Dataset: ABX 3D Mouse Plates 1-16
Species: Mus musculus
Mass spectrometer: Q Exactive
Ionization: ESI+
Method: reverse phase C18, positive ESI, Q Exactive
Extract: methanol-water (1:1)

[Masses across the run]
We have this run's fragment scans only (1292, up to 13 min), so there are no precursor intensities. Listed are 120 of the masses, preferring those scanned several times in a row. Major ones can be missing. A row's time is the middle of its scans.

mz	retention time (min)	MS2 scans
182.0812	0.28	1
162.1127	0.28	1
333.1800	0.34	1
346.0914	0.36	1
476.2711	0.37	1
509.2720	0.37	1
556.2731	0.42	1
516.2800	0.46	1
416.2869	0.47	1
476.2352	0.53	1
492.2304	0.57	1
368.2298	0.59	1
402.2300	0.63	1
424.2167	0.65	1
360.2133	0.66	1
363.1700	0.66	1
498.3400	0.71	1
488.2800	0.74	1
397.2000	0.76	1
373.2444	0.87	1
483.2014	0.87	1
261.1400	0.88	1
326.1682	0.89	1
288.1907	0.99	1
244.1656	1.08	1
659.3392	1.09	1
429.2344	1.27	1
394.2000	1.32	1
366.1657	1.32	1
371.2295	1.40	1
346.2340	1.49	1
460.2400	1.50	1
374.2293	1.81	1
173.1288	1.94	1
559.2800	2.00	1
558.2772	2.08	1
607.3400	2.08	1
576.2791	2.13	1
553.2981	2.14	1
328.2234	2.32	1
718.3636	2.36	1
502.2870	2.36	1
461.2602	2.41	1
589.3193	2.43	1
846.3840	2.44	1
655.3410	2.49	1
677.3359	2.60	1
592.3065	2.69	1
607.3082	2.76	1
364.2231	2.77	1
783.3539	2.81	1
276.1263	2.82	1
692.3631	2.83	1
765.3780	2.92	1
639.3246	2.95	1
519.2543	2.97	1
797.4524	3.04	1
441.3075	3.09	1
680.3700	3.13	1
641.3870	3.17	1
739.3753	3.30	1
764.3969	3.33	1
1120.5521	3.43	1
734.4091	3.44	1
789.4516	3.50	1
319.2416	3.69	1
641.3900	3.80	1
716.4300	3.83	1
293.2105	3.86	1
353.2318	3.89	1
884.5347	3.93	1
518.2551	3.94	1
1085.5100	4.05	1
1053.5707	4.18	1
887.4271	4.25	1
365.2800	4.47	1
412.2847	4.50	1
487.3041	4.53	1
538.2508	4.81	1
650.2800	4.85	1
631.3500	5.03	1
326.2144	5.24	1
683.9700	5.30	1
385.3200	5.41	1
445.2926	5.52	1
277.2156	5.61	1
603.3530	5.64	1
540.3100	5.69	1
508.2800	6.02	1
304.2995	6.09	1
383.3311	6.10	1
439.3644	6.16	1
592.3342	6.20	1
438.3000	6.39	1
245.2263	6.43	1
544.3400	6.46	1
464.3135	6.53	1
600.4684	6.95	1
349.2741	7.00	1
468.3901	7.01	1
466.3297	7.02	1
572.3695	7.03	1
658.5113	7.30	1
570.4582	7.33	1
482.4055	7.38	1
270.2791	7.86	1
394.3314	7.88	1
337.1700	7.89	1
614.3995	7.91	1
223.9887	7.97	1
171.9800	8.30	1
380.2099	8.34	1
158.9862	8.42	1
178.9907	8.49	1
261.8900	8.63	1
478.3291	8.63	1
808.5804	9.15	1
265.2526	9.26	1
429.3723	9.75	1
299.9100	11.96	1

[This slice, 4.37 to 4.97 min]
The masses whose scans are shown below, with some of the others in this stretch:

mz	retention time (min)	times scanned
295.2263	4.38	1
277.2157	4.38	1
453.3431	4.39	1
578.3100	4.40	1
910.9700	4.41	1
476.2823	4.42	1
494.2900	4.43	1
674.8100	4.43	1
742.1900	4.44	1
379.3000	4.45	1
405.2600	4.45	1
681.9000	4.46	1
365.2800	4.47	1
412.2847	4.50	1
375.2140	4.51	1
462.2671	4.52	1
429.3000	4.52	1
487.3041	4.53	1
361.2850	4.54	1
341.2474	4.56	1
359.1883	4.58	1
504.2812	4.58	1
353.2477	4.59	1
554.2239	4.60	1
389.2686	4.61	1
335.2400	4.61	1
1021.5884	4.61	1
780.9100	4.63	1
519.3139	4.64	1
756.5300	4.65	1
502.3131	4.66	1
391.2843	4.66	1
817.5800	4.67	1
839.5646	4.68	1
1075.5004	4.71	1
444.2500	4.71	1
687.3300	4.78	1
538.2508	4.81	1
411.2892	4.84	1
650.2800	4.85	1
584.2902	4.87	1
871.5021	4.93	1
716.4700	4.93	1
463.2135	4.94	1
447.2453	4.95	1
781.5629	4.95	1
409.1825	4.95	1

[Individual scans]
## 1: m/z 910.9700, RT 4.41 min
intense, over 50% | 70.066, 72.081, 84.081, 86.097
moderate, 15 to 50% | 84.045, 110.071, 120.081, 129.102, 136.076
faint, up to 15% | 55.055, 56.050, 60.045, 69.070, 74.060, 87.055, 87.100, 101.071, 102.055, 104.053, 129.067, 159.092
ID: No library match. No confident formula. Low-mass fragments fit 159.092 C10H11N2+, 136.076 C8H10NO+, 120.081 C8H10N+, 110.071 C5H8N3+, 102.055 C4H8NO2+, 101.071 C4H9N2O+, 87.055 C3H7N2O+, 86.097 C5H12N+, 84.081 C5H10N+, 84.045 C4H6NO+, 74.060 C3H8NO+, 72.081 C4H10N+, 70.066 C4H8N+, 69.070 C5H9+, 60.045 C2H6NO+, 56.050 C3H6N+, 55.055 C4H7+. Commonly read as 136.076 (tyrosine immonium), 120.081 (phenylalanine immonium), 110.071 (histidine immonium), though other structures fit.

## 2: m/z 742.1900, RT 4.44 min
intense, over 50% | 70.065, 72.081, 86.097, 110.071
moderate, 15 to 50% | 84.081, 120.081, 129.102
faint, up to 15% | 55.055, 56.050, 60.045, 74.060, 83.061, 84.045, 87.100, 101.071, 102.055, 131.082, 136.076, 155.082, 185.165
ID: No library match. No confident formula. Low-mass fragments fit 155.082 C7H11N2O2+, 136.076 C8H10NO+, 120.081 C8H10N+, 110.071 C5H8N3+, 102.055 C4H8NO2+, 86.097 C5H12N+, 84.081 C5H10N+, 84.045 C4H6NO+, 74.060 C3H8NO+, 72.081 C4H10N+, 70.065 C4H8N+, 60.045 C2H6NO+, 56.050 C3H6N+, 55.055 C4H7+. Commonly read as 120.081 (phenylalanine immonium), 110.071 (histidine immonium), 86.097 (leucine or isoleucine immonium), though other structures fit.

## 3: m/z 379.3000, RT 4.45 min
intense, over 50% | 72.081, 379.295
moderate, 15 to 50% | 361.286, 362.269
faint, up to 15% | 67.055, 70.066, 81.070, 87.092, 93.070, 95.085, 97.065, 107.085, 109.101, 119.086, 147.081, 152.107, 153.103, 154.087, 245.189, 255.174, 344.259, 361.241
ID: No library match. No confident formula. Low-mass fragments fit 154.087 C8H12NO2+, 119.086 C9H11+, 109.101 C8H13+, 95.085 C7H11+, 93.070 C7H9+, 81.070 C6H9+, 72.081 C4H10N+, 70.066 C4H8N+, 67.055 C5H7+. Commonly read as 70.066 (proline immonium), though other structures fit.

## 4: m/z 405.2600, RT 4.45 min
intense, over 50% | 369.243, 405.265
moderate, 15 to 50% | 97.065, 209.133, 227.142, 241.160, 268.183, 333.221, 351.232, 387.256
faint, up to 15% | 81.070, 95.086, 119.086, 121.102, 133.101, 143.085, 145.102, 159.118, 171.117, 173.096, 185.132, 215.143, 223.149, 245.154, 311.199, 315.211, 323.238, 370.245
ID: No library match. No confident formula. Low-mass fragments fit 171.117 C13H15+, 159.118 C12H15+, 145.102 C11H13+, 143.085 C11H11+, 133.101 C10H13+, 121.102 C9H13+, 119.086 C9H11+, 97.065 C6H9O+, 95.086 C7H11+, 81.070 C6H9+.

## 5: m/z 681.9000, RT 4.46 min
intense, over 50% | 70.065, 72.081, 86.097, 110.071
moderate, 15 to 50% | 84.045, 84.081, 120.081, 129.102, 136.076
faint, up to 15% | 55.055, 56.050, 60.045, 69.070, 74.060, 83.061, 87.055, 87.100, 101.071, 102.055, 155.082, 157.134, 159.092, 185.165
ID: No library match. No confident formula. Low-mass fragments fit 159.092 C10H11N2+, 136.076 C8H10NO+, 120.081 C8H10N+, 110.071 C5H8N3+, 102.055 C4H8NO2+, 101.071 C4H9N2O+, 87.055 C3H7N2O+, 86.097 C5H12N+, 84.081 C5H10N+, 84.045 C4H6NO+, 74.060 C3H8NO+, 72.081 C4H10N+, 70.065 C4H8N+, 60.045 C2H6NO+, 56.050 C3H6N+, 55.055 C4H7+. Commonly read as 136.076 (tyrosine immonium), 120.081 (phenylalanine immonium), 110.071 (histidine immonium), though other structures fit.

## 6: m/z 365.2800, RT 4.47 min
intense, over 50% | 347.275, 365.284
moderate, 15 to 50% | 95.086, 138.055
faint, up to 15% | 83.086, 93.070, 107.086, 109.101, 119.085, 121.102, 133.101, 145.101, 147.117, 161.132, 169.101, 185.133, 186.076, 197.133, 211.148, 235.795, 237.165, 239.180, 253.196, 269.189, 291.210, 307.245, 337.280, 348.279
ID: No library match. No confident formula. Low-mass fragments fit 161.132 C12H17+, 147.117 C11H15+, 145.101 C11H13+, 138.055 C7H8NO2+, 133.101 C10H13+, 121.102 C9H13+, 119.085 C9H11+, 109.101 C8H13+, 107.086 C8H11+, 95.086 C7H11+, 93.070 C7H9+, 83.086 C6H11+.

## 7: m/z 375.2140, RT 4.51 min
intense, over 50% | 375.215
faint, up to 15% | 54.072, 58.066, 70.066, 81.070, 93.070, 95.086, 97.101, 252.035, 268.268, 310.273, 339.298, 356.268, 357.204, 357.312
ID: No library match. No confident formula. Losses from the precursor: H2O to 357.204. Low-mass fragments fit 97.101 C7H13+, 95.086 C7H11+, 93.070 C7H9+, 81.070 C6H9+, 70.066 C4H8N+, 58.066 C3H8N+. Commonly read as 70.066 (proline immonium), though other structures fit.

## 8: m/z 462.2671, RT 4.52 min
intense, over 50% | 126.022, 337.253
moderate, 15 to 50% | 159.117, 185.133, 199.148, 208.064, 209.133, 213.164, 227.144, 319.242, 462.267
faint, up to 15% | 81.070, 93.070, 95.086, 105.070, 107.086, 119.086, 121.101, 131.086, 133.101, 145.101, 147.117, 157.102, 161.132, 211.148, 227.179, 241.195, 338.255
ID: Ion formula probably C26H40NO4S+. Confidence 0.64.
Peaks: 462.267 C26H40NO4S+ (precursor); 337.253 C24H33O+; 319.242 C24H31+; 241.195 C18H25+; 227.179 C17H23+; 227.144 C16H19O+; 213.164 C16H21+; 211.148 C16H19+; 209.133 C16H17+; 208.064 C7H14NO4S+; 199.148 C15H19+; 185.133 C14H17+; 161.132 C12H17+; 159.117 C12H15+; 157.102 C12H13+; 147.117 C11H15+; 145.101 C11H13+; 133.101 C10H13+; 131.086 C10H11+; 126.022 C2H8NO3S+; 121.101 C9H13+; 119.086 C9H11+; 107.086 C8H11+; 105.070 C8H9+; 95.086 C7H11+; 93.070 C7H9+; 81.070 C6H9+

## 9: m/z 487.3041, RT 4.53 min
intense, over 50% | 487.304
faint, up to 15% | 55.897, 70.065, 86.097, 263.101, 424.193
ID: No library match. No confident formula. Low-mass fragments fit 86.097 C5H12N+, 70.065 C4H8N+. Commonly read as 86.097 (leucine or isoleucine immonium), 70.065 (proline immonium), though other structures fit.

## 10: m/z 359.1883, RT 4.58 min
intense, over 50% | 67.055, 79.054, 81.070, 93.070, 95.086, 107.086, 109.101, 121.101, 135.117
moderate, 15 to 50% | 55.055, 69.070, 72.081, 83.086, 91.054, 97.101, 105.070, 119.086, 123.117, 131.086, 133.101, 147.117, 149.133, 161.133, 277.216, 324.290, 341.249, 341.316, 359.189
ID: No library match. No confident formula. Low-mass fragments fit 161.133 C12H17+, 149.133 C11H17+, 147.117 C11H15+, 135.117 C10H15+, 133.101 C10H13+, 131.086 C10H11+, 123.117 C9H15+, 121.101 C9H13+, 119.086 C9H11+, 109.101 C8H13+, 107.086 C8H11+, 105.070 C8H9+, 97.101 C7H13+, 95.086 C7H11+, 93.070 C7H9+, 91.054 C7H7+, 83.086 C6H11+, 81.070 C6H9+, 79.054 C6H7+, 72.081 C4H10N+, 69.070 C5H9+, 67.055 C5H7+, 55.055 C4H7+. Commonly read as 91.054 (benzyl or tropylium), though other structures fit.

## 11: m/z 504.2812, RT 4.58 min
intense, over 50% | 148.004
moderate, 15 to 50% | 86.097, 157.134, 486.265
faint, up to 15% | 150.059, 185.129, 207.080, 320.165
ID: Ion formula probably C25H38N5O6+. The call may need more than this one scan. Confidence 0.79.
Structure candidates for C25H37N5O6 [M+H]+, most likely first: CC(C)CC(N)C(=O)N1CCCC1C(=O)NC(Cc1ccccc1)C(=O)NC(CCC(N)=O)C(=O)O (in silico): 12%; CCC(C)C(N)C(=O)N1CCCC1C(=O)NC(Cc1ccccc1)C(=O)NC(CCC(N)=O)C(=O)O (in silico): 3%; something else: 85%
Peaks: 207.080 C15H11O+; 185.129 C9H17N2O2+; 157.134 C8H17N2O+; 86.097 C5H12N+

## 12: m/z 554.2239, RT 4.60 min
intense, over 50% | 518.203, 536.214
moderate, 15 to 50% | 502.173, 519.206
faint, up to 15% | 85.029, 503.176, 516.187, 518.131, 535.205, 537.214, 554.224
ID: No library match. No confident formula. Losses from the precursor: H2O to 536.214, 2 H2O to 518.203. Low-mass fragments fit 85.029 C4H5O2+.

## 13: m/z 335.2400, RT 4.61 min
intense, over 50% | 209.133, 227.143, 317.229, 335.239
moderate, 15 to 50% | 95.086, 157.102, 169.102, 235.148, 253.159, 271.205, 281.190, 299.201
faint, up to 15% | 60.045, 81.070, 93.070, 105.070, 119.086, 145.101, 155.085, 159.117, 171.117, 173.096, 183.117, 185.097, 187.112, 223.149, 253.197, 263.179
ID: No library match. No confident formula. Losses from the precursor: H2O to 317.229. Low-mass fragments fit 159.117 C12H15+, 145.101 C11H13+, 119.086 C9H11+, 105.070 C8H9+, 95.086 C7H11+, 93.070 C7H9+, 81.070 C6H9+, 60.045 C2H6NO+.

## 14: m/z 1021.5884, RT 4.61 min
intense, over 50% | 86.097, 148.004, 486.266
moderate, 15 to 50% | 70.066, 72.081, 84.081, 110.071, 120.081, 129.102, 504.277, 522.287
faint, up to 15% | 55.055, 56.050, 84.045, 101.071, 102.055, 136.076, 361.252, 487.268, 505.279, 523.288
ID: Ion formula probably C52H90N2NaO12S2+. A better scan would help confirm this. Confidence 0.89.
Peaks: 136.076 C8H10NO+; 120.081 C8H10N+; 102.055 C4H8NO2+; 101.071 C4H9N2O+; 86.097 C5H12N+; 84.081 C5H10N+; 84.045 C4H6NO+; 72.081 C4H10N+; 70.066 C4H8N+; 56.050 C3H6N+; 55.055 C4H7+

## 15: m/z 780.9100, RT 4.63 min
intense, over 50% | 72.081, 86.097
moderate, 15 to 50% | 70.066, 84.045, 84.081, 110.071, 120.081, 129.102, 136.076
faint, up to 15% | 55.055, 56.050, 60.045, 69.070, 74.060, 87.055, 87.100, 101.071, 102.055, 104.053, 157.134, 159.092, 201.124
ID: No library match. No confident formula. Low-mass fragments fit 159.092 C10H11N2+, 157.134 C8H17N2O+, 136.076 C8H10NO+, 120.081 C8H10N+, 110.071 C5H8N3+, 102.055 C4H8NO2+, 101.071 C4H9N2O+, 87.055 C3H7N2O+, 86.097 C5H12N+, 84.081 C5H10N+, 84.045 C4H6NO+, 74.060 C3H8NO+, 72.081 C4H10N+, 70.066 C4H8N+, 69.070 C5H9+, 60.045 C2H6NO+, 56.050 C3H6N+, 55.055 C4H7+. Commonly read as 136.076 (tyrosine immonium), 120.081 (phenylalanine immonium), 110.071 (histidine immonium), though other structures fit.

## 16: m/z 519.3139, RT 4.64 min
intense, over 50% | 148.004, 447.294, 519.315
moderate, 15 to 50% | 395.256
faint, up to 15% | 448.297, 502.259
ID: Composition C24H48NaO10+; not identified further. Another ion of the same compound would help confirm this.

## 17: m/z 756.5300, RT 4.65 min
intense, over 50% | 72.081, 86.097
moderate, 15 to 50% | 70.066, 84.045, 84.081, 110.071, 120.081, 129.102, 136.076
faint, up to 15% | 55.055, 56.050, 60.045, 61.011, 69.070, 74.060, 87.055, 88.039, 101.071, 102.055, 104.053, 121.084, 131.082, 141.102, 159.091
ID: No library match. No confident formula. Low-mass fragments fit 159.091 C10H11N2+, 136.076 C8H10NO+, 131.082 C5H11N2O2+, 120.081 C8H10N+, 110.071 C5H8N3+, 102.055 C4H8NO2+, 101.071 C4H9N2O+, 86.097 C5H12N+, 84.081 C5H10N+, 84.045 C4H6NO+, 74.060 C3H8NO+, 72.081 C4H10N+, 70.066 C4H8N+, 69.070 C5H9+, 60.045 C2H6NO+, 56.050 C3H6N+, 55.055 C4H7+. Commonly read as 136.076 (tyrosine immonium), 120.081 (phenylalanine immonium), 110.071 (histidine immonium), though other structures fit.

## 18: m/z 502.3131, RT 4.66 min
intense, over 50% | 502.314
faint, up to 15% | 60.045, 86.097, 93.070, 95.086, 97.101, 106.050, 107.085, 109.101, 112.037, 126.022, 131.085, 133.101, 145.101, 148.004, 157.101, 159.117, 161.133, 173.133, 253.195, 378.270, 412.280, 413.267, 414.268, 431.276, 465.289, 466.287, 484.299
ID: [M+Na]+ of C27H45NO6; probably Ala-CA, CC(NC(=O)CCC(C)C1CCC2C3C(O)CC4CC(O)CCC4(C)C3CC(O)C12C)C(=O)O or a near isomer. Confidence 0.75.
Structure candidates for C27H45NO6 [M+Na]+, most likely first: Ala-CA, CC(NC(=O)CCC(C)C1CCC2C3C(O)CC4CC(O)CCC4(C)C3CC(O)C12C)C(=O)O: 10%; something else: 90%
Peaks: 502.314 C27H45NNaO6+ (precursor); 431.276 C24H40NaO5+; 413.267 C24H38NaO4+; 253.195 C19H25+; 173.133 C13H17+; 161.133 C12H17+; 159.117 C12H15+; 157.101 C12H13+; 145.101 C11H13+; 133.101 C10H13+; 131.085 C10H11+; 112.037 C3H7NNaO2+; 109.101 C8H13+; 107.085 C8H11+; 106.050 C3H8NO3+; 97.101 C7H13+; 95.086 C7H11+; 93.070 C7H9+; 86.097 C5H12N+; 60.045 C2H6NO+

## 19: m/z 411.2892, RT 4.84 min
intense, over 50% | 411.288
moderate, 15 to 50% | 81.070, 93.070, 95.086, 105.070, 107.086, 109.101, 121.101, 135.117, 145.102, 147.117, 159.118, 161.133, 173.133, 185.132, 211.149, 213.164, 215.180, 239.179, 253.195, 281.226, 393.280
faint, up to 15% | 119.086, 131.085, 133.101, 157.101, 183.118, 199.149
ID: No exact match. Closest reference: 9-acetyl-17-hydroxy-10,14-dimethyl-20-oxahexacyclo[11.9.0.0<2,10>.0<4,9>.0<14, 19>.0<19,21>]docosane, CC(=O)C12CCCCC1CC1C3CC4OC45CC(O)CCC5(C)C3CCC12C ([M+H-H2O]+ 369.2788), shifted by +42.0106 (+C2H2O). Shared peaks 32, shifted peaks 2. Ion formula C27H39O3+. Treat the relationship as a lead only.
Peaks: 411.288 C27H39O3+ (precursor); 393.280 C27H37O2+; 213.164 C16H21+; 211.149 C16H19+; 199.149 C15H19+; 185.132 C14H17+; 183.118 C14H15+; 173.133 C13H17+; 161.133 C12H17+; 159.118 C12H15+; 157.101 C12H13+; 147.117 C11H15+; 145.102 C11H13+; 135.117 C10H15+; 133.101 C10H13+; 131.085 C10H11+; 121.101 C9H13+; 119.086 C9H11+; 109.101 C8H13+; 107.086 C8H11+; 105.070 C8H9+; 95.086 C7H11+; 93.070 C7H9+; 81.070 C6H9+

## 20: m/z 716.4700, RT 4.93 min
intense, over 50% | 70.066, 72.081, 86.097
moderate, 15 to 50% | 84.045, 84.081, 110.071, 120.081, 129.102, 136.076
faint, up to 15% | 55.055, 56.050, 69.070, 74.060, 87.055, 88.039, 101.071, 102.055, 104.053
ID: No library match. No confident formula. Low-mass fragments fit 136.076 C8H10NO+, 120.081 C8H10N+, 110.071 C5H8N3+, 102.055 C4H8NO2+, 101.071 C4H9N2O+, 88.039 C3H6NO2+, 87.055 C3H7N2O+, 86.097 C5H12N+, 84.081 C5H10N+, 84.045 C4H6NO+, 74.060 C3H8NO+, 72.081 C4H10N+, 70.066 C4H8N+, 69.070 C5H9+, 56.050 C3H6N+, 55.055 C4H7+. Commonly read as 136.076 (tyrosine immonium), 120.081 (phenylalanine immonium), 110.071 (histidine immonium), though other structures fit.

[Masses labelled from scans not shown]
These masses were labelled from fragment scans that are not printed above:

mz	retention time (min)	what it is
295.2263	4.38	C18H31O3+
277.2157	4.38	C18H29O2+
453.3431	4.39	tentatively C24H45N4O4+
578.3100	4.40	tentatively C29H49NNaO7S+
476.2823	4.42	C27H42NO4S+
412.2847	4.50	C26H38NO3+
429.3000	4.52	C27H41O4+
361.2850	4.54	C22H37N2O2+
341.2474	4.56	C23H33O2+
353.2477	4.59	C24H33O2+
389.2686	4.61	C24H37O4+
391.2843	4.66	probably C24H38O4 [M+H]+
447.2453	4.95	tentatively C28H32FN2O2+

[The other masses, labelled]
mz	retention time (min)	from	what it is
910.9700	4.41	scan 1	unknown
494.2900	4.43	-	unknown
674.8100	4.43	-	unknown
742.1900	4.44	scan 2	unknown
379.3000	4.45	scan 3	unknown
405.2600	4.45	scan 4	unknown
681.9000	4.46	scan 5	unknown
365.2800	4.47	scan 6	unknown
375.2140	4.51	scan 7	unknown
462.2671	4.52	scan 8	tentatively C26H40NO4S+
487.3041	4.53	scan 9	unknown
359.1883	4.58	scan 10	unknown
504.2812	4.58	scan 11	tentatively C25H38N5O6+
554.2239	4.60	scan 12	unknown
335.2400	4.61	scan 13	unknown
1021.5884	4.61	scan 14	tentatively C52H90N2NaO12S2+
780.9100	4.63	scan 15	unknown
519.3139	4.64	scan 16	probably C24H48NaO10+
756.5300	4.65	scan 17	unknown
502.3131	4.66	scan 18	likely Ala-CA or an isomer, C27H45NO6 [M+Na]+
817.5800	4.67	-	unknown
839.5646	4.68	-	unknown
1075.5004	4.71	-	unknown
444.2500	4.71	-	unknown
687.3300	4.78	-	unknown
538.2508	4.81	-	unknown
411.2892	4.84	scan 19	C27H39O3+
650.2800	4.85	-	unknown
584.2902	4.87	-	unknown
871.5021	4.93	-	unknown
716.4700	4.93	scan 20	unknown
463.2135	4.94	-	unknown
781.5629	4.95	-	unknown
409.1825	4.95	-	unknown